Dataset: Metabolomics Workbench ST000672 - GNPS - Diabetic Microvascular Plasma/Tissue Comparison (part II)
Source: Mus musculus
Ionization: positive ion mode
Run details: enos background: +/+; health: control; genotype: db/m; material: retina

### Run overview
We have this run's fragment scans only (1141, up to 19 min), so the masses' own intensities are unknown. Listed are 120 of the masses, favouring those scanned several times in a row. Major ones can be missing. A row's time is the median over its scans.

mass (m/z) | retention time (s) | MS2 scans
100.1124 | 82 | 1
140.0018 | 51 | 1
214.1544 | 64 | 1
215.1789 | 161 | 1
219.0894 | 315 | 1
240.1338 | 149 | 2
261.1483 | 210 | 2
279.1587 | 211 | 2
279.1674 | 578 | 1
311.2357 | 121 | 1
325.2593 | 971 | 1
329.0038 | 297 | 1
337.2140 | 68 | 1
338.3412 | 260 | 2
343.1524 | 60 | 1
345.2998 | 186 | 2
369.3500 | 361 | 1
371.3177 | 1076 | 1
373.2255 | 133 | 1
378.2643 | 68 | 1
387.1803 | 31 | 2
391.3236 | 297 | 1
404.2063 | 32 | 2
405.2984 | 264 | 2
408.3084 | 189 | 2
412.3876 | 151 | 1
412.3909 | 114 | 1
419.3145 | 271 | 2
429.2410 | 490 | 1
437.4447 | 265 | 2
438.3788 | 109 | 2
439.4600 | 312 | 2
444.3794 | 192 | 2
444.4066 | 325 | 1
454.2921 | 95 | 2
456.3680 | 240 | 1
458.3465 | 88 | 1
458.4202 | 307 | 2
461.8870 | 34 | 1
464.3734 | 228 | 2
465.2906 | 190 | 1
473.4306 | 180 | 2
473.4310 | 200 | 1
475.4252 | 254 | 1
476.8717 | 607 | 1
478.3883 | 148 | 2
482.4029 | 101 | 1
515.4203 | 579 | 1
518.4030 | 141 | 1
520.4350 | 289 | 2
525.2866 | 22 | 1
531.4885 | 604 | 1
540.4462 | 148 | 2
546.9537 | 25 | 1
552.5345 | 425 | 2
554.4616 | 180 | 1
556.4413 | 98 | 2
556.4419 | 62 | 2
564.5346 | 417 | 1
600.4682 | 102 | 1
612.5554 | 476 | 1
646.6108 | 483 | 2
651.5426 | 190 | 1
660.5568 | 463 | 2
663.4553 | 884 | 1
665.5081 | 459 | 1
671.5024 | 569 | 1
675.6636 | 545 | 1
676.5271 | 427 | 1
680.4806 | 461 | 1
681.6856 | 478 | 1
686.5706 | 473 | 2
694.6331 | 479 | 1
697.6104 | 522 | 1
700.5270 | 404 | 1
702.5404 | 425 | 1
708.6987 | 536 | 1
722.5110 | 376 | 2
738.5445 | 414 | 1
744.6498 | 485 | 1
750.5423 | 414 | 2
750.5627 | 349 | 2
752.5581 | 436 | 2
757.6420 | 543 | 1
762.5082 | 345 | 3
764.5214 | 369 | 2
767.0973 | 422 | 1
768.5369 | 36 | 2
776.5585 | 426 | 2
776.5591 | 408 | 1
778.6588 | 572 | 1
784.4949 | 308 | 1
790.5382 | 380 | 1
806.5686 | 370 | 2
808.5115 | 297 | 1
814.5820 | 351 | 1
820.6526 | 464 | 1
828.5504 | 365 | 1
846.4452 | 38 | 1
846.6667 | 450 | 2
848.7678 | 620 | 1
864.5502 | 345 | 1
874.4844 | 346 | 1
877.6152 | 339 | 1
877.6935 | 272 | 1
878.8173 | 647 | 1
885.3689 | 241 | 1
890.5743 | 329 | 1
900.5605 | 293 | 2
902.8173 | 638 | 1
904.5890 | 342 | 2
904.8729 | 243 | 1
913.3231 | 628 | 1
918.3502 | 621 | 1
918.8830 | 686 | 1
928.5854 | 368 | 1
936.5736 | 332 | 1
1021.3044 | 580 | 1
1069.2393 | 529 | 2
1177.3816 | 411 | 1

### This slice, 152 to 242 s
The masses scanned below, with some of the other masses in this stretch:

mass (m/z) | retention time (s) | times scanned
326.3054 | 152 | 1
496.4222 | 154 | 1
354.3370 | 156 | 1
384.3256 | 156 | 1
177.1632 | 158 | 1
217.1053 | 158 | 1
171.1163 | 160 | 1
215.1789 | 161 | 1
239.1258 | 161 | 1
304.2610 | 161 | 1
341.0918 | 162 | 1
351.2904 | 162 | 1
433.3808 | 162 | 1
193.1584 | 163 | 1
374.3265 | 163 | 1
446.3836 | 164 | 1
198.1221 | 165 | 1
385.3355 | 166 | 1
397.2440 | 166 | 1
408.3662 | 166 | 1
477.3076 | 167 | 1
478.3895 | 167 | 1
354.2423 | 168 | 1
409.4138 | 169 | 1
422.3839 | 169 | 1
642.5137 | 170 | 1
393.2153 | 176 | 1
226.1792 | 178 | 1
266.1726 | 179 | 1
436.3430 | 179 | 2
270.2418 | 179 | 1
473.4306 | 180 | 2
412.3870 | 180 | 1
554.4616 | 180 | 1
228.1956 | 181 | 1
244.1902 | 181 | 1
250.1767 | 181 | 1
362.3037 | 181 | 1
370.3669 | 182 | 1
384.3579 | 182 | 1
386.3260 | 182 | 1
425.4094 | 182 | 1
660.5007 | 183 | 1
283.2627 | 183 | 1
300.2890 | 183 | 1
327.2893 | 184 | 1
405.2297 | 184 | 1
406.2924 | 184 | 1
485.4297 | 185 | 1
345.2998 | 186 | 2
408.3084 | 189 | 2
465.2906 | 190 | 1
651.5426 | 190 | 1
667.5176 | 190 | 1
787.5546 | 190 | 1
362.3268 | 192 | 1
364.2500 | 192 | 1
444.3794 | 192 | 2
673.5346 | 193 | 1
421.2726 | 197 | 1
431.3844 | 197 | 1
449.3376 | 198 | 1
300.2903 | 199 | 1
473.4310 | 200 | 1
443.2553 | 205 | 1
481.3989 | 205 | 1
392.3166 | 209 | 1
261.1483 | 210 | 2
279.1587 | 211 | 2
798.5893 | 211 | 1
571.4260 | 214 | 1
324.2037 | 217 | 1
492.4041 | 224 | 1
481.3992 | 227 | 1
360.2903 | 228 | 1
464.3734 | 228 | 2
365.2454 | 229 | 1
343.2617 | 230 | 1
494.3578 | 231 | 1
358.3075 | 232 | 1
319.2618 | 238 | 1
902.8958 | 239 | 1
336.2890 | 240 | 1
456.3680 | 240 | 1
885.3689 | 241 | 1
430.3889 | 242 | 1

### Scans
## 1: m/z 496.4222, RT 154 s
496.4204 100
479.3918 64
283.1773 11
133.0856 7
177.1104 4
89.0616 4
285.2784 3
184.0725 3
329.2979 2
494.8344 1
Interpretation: Assigned product ions: 479.3918 C26H55O7+, 283.1773 C12H27O7+. C26H58NO7+; most likely C26H54O7 as [M+NH4]+. No structure assigned. Class: Organooxygen compounds.

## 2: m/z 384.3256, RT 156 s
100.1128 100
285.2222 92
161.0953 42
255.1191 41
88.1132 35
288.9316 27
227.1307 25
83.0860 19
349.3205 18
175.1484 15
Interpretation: Candidate ion formulas, none certain: C26H42NO+, score 0.80. Top candidate: [M+H]+ of C26H41NO. Assuming C26H42NO+: fragments: 285.2222 C20H29O+, 175.1484 C13H19+, 161.0953 C11H13O+, 100.1128 C6H14N+, 88.1132 C5H14N+, 83.0860 C6H11+.

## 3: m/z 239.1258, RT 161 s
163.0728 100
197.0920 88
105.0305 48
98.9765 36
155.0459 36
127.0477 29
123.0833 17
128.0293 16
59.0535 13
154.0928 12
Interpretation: No confident match or formula.

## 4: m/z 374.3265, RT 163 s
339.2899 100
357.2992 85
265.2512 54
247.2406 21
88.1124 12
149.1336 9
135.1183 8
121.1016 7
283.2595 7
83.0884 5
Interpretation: Fragments: 357.2992 C21H41O4+, 339.2899 C21H39O3+. Composition C21H44NO4+; not identified further. Class: Glycerolipids.

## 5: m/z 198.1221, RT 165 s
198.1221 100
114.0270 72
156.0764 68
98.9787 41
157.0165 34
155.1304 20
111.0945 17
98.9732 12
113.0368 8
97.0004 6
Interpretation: Mass differences fit C3H6 to 156.0764. Low-mass fragments fit 156.0764 C6H10N3O2+.

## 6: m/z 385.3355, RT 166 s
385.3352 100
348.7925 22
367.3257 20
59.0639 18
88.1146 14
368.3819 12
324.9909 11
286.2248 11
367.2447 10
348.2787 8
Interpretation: Mass differences fit H2O to 367.3257.

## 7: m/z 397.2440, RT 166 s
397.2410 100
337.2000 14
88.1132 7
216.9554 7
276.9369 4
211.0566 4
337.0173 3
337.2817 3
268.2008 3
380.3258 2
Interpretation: Mass differences fit C5H7NO3 to 268.2008. Low-mass fragments fit 88.1132 C5H14N+.

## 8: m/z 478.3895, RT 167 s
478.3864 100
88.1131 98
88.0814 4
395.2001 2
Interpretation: Composition C29H52NO4+; not identified further.

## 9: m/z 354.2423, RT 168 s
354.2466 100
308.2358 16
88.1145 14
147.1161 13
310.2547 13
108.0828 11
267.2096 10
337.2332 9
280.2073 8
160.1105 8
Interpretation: Mass differences fit CO2 to 310.2547, CH2O2 to 308.2358.

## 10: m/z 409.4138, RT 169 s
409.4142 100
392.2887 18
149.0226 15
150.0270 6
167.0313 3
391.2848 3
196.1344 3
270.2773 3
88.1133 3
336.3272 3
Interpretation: Not annotated.

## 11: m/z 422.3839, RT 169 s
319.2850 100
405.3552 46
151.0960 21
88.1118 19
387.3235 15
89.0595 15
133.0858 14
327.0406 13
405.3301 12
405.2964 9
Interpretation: Low-mass fragments fit 89.0595 C4H9O2+, 88.1118 C5H14N+.

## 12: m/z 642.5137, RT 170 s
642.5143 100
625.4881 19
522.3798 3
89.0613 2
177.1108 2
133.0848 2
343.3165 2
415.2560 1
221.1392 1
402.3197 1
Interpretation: Mass differences fit NH3 to 625.4881. Ion formula probably C33H72NO10+. The call may need more than this one scan.
Ranked candidates for C33H68O10 [M+NH4]+: CCCCCCCCCCCCCCCOCCOCCOCCOCCOCCOCCOCCOCCOCCO (29%); something else (71%)

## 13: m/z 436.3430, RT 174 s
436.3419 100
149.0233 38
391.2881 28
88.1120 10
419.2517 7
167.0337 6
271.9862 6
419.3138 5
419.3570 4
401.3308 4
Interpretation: Ion formula probably C26H46NO4+. The call may need more than this one scan.

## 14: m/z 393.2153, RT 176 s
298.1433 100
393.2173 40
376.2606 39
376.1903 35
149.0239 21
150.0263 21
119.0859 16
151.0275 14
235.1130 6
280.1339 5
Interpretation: Mass differences fit NH3 to 376.1903. Low-mass fragments fit 119.0859 C9H11+.

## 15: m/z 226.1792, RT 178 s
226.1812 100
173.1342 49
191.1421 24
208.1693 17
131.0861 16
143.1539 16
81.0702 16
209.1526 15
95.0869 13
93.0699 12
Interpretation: Mass differences fit NH3 to 209.1526, H2O to 208.1693, H2O + NH3 to 191.1421. Fragment formulas: 208.1693 C13H22NO+, 191.1421 C13H19O+. Composition C13H24NO2+; not identified further.

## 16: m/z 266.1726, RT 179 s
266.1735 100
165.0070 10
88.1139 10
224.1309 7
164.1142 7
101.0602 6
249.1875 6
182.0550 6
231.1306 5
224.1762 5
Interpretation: Composition C13H25NNaO3+; not identified further. This ion alone may not settle the call.

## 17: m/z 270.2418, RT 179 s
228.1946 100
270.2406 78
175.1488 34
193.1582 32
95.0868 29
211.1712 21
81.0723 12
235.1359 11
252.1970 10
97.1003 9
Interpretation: Mass differences fit C3H6 to 228.1946. Low-mass fragments fit 97.1003 C7H13+. Candidate ion formulas, none certain: C16H32NO2+, score 0.48.

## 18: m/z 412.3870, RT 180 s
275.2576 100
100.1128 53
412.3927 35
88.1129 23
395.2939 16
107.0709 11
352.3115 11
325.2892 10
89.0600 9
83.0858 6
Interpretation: Low-mass fragments fit 107.0709 C4H11O3+, 100.1128 C6H14N+, 89.0600 C4H9O2+, 88.1129 C5H14N+, 83.0858 C6H11+. Candidate ion formulas, none certain: C24H50N3O2+, score 0.35.

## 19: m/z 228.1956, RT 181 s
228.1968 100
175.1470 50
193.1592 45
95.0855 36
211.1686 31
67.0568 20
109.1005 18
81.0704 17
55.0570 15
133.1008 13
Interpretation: Mass differences fit NH3 to 211.1686, H2O + NH3 to 193.1592. Fragments: 211.1686 C13H23O2+, 193.1592 C13H21O+, 109.1005 C8H13+, 95.0855 C7H11+. Composition C13H26NO2+; not identified further.

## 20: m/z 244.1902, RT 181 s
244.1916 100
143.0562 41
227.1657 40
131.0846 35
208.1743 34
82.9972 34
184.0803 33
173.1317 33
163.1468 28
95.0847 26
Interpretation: Assigned ions: 227.1657 C13H23O3+, 173.1317 C13H17+, 131.0846 C10H11+, 95.0847 C7H11+. Composition C13H26NO3+; not identified further.

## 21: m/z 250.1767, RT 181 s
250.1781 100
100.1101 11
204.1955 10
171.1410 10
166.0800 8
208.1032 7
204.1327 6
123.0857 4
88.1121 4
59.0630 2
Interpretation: Composition C13H25NNaO2+; not identified further. This ion alone may not settle the call.

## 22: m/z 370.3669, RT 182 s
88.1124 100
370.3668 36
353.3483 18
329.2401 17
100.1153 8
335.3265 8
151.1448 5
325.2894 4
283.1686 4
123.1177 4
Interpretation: Composition C23H48NO2+; not identified further. This scan alone may not settle the call.

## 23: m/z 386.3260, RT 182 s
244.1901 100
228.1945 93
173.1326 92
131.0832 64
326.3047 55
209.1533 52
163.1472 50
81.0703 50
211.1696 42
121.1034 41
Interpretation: Mass differences fit C2H4O2 to 326.3047. Low-mass fragments fit 173.1326 C13H17+, 81.0703 C6H9+. Candidate ion formulas, none certain: C22H44NO4+, score 0.74.

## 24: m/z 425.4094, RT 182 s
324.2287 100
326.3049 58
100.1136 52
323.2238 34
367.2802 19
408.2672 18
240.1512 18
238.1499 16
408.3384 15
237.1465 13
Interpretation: No confident match or formula.

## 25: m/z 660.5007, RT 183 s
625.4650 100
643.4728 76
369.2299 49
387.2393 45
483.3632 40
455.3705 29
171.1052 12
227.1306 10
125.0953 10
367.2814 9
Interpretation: Mass differences fit NH3 to 643.4728, H2O + NH3 to 625.4650. Fragment formulas: 625.4650 C36H65O8+, 455.3705 C27H51O5+, 387.2393 C20H35O7+, 125.0953 C8H13O+. Ion formula probably C36H70NO9+.

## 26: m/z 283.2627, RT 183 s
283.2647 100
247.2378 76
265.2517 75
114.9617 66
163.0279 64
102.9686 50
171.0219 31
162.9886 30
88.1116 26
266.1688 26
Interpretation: Mass differences fit H2O to 265.2517. Composition C18H35O2+; not identified further.

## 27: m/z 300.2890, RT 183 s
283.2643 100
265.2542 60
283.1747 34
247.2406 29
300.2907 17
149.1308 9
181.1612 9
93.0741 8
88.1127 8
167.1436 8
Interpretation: Mass differences fit NH3 to 283.2643. Ion formula probably C18H38NO2+. This ion alone may not settle the call.

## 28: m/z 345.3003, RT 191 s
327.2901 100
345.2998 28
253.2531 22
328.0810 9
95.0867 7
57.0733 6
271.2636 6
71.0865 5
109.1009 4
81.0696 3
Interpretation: Peaks explained: 327.2901 C20H39O3+, 271.2636 C17H35O2+, 253.2531 C17H33O+, 95.0867 C7H11+, 71.0865 C5H11+. Composition C20H41O4+; not identified further.

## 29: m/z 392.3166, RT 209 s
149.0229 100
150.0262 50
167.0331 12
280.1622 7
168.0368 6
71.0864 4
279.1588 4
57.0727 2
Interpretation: Ion formula probably C24H42NO3+. The call may need more than this one scan.

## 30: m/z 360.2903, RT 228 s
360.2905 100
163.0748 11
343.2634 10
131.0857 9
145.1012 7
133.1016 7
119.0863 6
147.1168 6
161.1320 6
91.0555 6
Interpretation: Fragment formulas: 343.2634 C23H35O2+, 163.0748 C10H11O2+, 145.1012 C11H13+, 131.0857 C10H11+. Composition C23H38NO2+; not identified further.

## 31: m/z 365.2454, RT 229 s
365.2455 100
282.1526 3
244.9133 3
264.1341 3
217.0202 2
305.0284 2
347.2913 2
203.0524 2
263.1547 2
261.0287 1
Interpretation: Composition C23H34NaO2+; not identified further. This ion alone may not settle the call.

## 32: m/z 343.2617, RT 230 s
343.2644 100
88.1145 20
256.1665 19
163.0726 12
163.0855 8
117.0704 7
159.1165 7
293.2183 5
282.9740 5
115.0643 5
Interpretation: Low-mass fragments fit 159.1165 C12H15+, 117.0704 C9H9+.

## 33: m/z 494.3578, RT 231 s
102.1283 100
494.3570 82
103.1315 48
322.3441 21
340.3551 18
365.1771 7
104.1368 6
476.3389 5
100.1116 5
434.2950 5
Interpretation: Low-mass fragments fit 102.1283 C6H16N+, 100.1116 C6H14N+.

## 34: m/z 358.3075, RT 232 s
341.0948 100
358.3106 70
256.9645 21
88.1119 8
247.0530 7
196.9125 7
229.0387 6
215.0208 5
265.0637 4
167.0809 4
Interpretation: Ion formula probably C22H41NNaO+. This ion alone may not settle the call. Much of the strong signal is not assigned to this ion.

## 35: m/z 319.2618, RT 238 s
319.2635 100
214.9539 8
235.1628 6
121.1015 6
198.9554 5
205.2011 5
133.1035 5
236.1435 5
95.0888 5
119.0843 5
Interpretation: Ion formula probably C21H35O2+.

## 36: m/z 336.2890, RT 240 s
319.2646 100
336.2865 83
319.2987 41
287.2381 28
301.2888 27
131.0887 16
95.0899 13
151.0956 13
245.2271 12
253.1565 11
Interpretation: Mass differences fit NH3 to 319.2646, C3H9NO2 to 245.2271.

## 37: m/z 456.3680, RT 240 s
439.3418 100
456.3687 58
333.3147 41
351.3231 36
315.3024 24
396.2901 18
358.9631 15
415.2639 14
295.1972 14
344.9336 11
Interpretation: Mass differences fit NH3 to 439.3418. Ion formula probably C26H50NO5+. The call may need more than this one scan.

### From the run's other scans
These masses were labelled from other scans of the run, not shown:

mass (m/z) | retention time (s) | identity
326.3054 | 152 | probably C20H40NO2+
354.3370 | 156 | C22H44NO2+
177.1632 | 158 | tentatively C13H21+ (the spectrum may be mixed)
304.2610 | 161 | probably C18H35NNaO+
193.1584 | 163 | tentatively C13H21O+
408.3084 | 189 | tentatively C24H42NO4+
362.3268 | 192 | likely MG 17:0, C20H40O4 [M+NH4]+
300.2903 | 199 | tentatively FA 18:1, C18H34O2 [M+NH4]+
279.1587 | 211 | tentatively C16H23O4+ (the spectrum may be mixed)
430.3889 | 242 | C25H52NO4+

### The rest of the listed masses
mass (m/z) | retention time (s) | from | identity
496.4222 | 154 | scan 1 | probably C26H54O7 [M+NH4]+
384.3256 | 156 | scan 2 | not assigned
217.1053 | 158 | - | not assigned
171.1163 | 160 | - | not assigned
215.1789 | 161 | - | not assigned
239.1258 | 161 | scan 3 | not assigned
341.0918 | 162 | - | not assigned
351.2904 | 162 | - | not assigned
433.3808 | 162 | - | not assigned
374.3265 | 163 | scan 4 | C21H44NO4+
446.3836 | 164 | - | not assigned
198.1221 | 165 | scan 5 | not assigned
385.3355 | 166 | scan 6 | not assigned
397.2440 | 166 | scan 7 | not assigned
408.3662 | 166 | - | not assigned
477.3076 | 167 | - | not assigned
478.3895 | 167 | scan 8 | C29H52NO4+
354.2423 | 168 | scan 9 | not assigned
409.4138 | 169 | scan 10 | not assigned
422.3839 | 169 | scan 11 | not assigned
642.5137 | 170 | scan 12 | tentatively C33H72NO10+
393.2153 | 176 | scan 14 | not assigned
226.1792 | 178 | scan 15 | C13H24NO2+
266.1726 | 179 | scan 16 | probably C13H25NNaO3+
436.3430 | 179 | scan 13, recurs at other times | tentatively C26H46NO4+ (perhaps background, or a peak's tail)
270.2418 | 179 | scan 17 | not assigned
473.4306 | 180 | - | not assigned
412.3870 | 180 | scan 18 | not assigned
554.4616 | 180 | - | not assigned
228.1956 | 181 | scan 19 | C13H26NO2+
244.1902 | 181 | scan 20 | probably C13H26NO3+
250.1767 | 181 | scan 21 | probably C13H25NNaO2+
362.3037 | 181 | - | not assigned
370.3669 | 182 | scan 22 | probably C23H48NO2+
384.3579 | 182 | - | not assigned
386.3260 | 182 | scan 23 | not assigned
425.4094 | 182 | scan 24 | not assigned
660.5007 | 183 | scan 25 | tentatively C36H70NO9+
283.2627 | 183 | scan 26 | probably C18H35O2+
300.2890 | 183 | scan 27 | tentatively C18H38NO2+
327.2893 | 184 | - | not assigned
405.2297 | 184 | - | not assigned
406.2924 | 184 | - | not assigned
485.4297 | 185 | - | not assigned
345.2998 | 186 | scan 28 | C20H41O4+
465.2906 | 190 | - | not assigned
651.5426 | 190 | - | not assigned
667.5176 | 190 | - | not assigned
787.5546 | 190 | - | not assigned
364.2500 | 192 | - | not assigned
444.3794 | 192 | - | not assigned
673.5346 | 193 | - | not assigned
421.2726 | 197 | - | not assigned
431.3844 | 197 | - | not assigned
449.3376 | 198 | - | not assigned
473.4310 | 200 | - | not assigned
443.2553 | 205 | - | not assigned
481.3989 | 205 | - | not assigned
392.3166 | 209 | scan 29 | tentatively C24H42NO3+
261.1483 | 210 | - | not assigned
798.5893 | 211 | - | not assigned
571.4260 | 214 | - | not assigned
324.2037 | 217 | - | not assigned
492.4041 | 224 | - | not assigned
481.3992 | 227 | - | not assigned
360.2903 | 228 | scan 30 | C23H38NO2+
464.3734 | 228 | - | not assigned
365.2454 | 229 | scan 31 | probably C23H34NaO2+
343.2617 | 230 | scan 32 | not assigned
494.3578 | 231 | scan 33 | not assigned
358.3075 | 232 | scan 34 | tentatively C22H41NNaO+ (the spectrum may be mixed)
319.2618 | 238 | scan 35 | tentatively C21H35O2+
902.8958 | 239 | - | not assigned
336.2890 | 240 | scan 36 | not assigned
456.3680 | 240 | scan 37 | tentatively C26H50NO5+
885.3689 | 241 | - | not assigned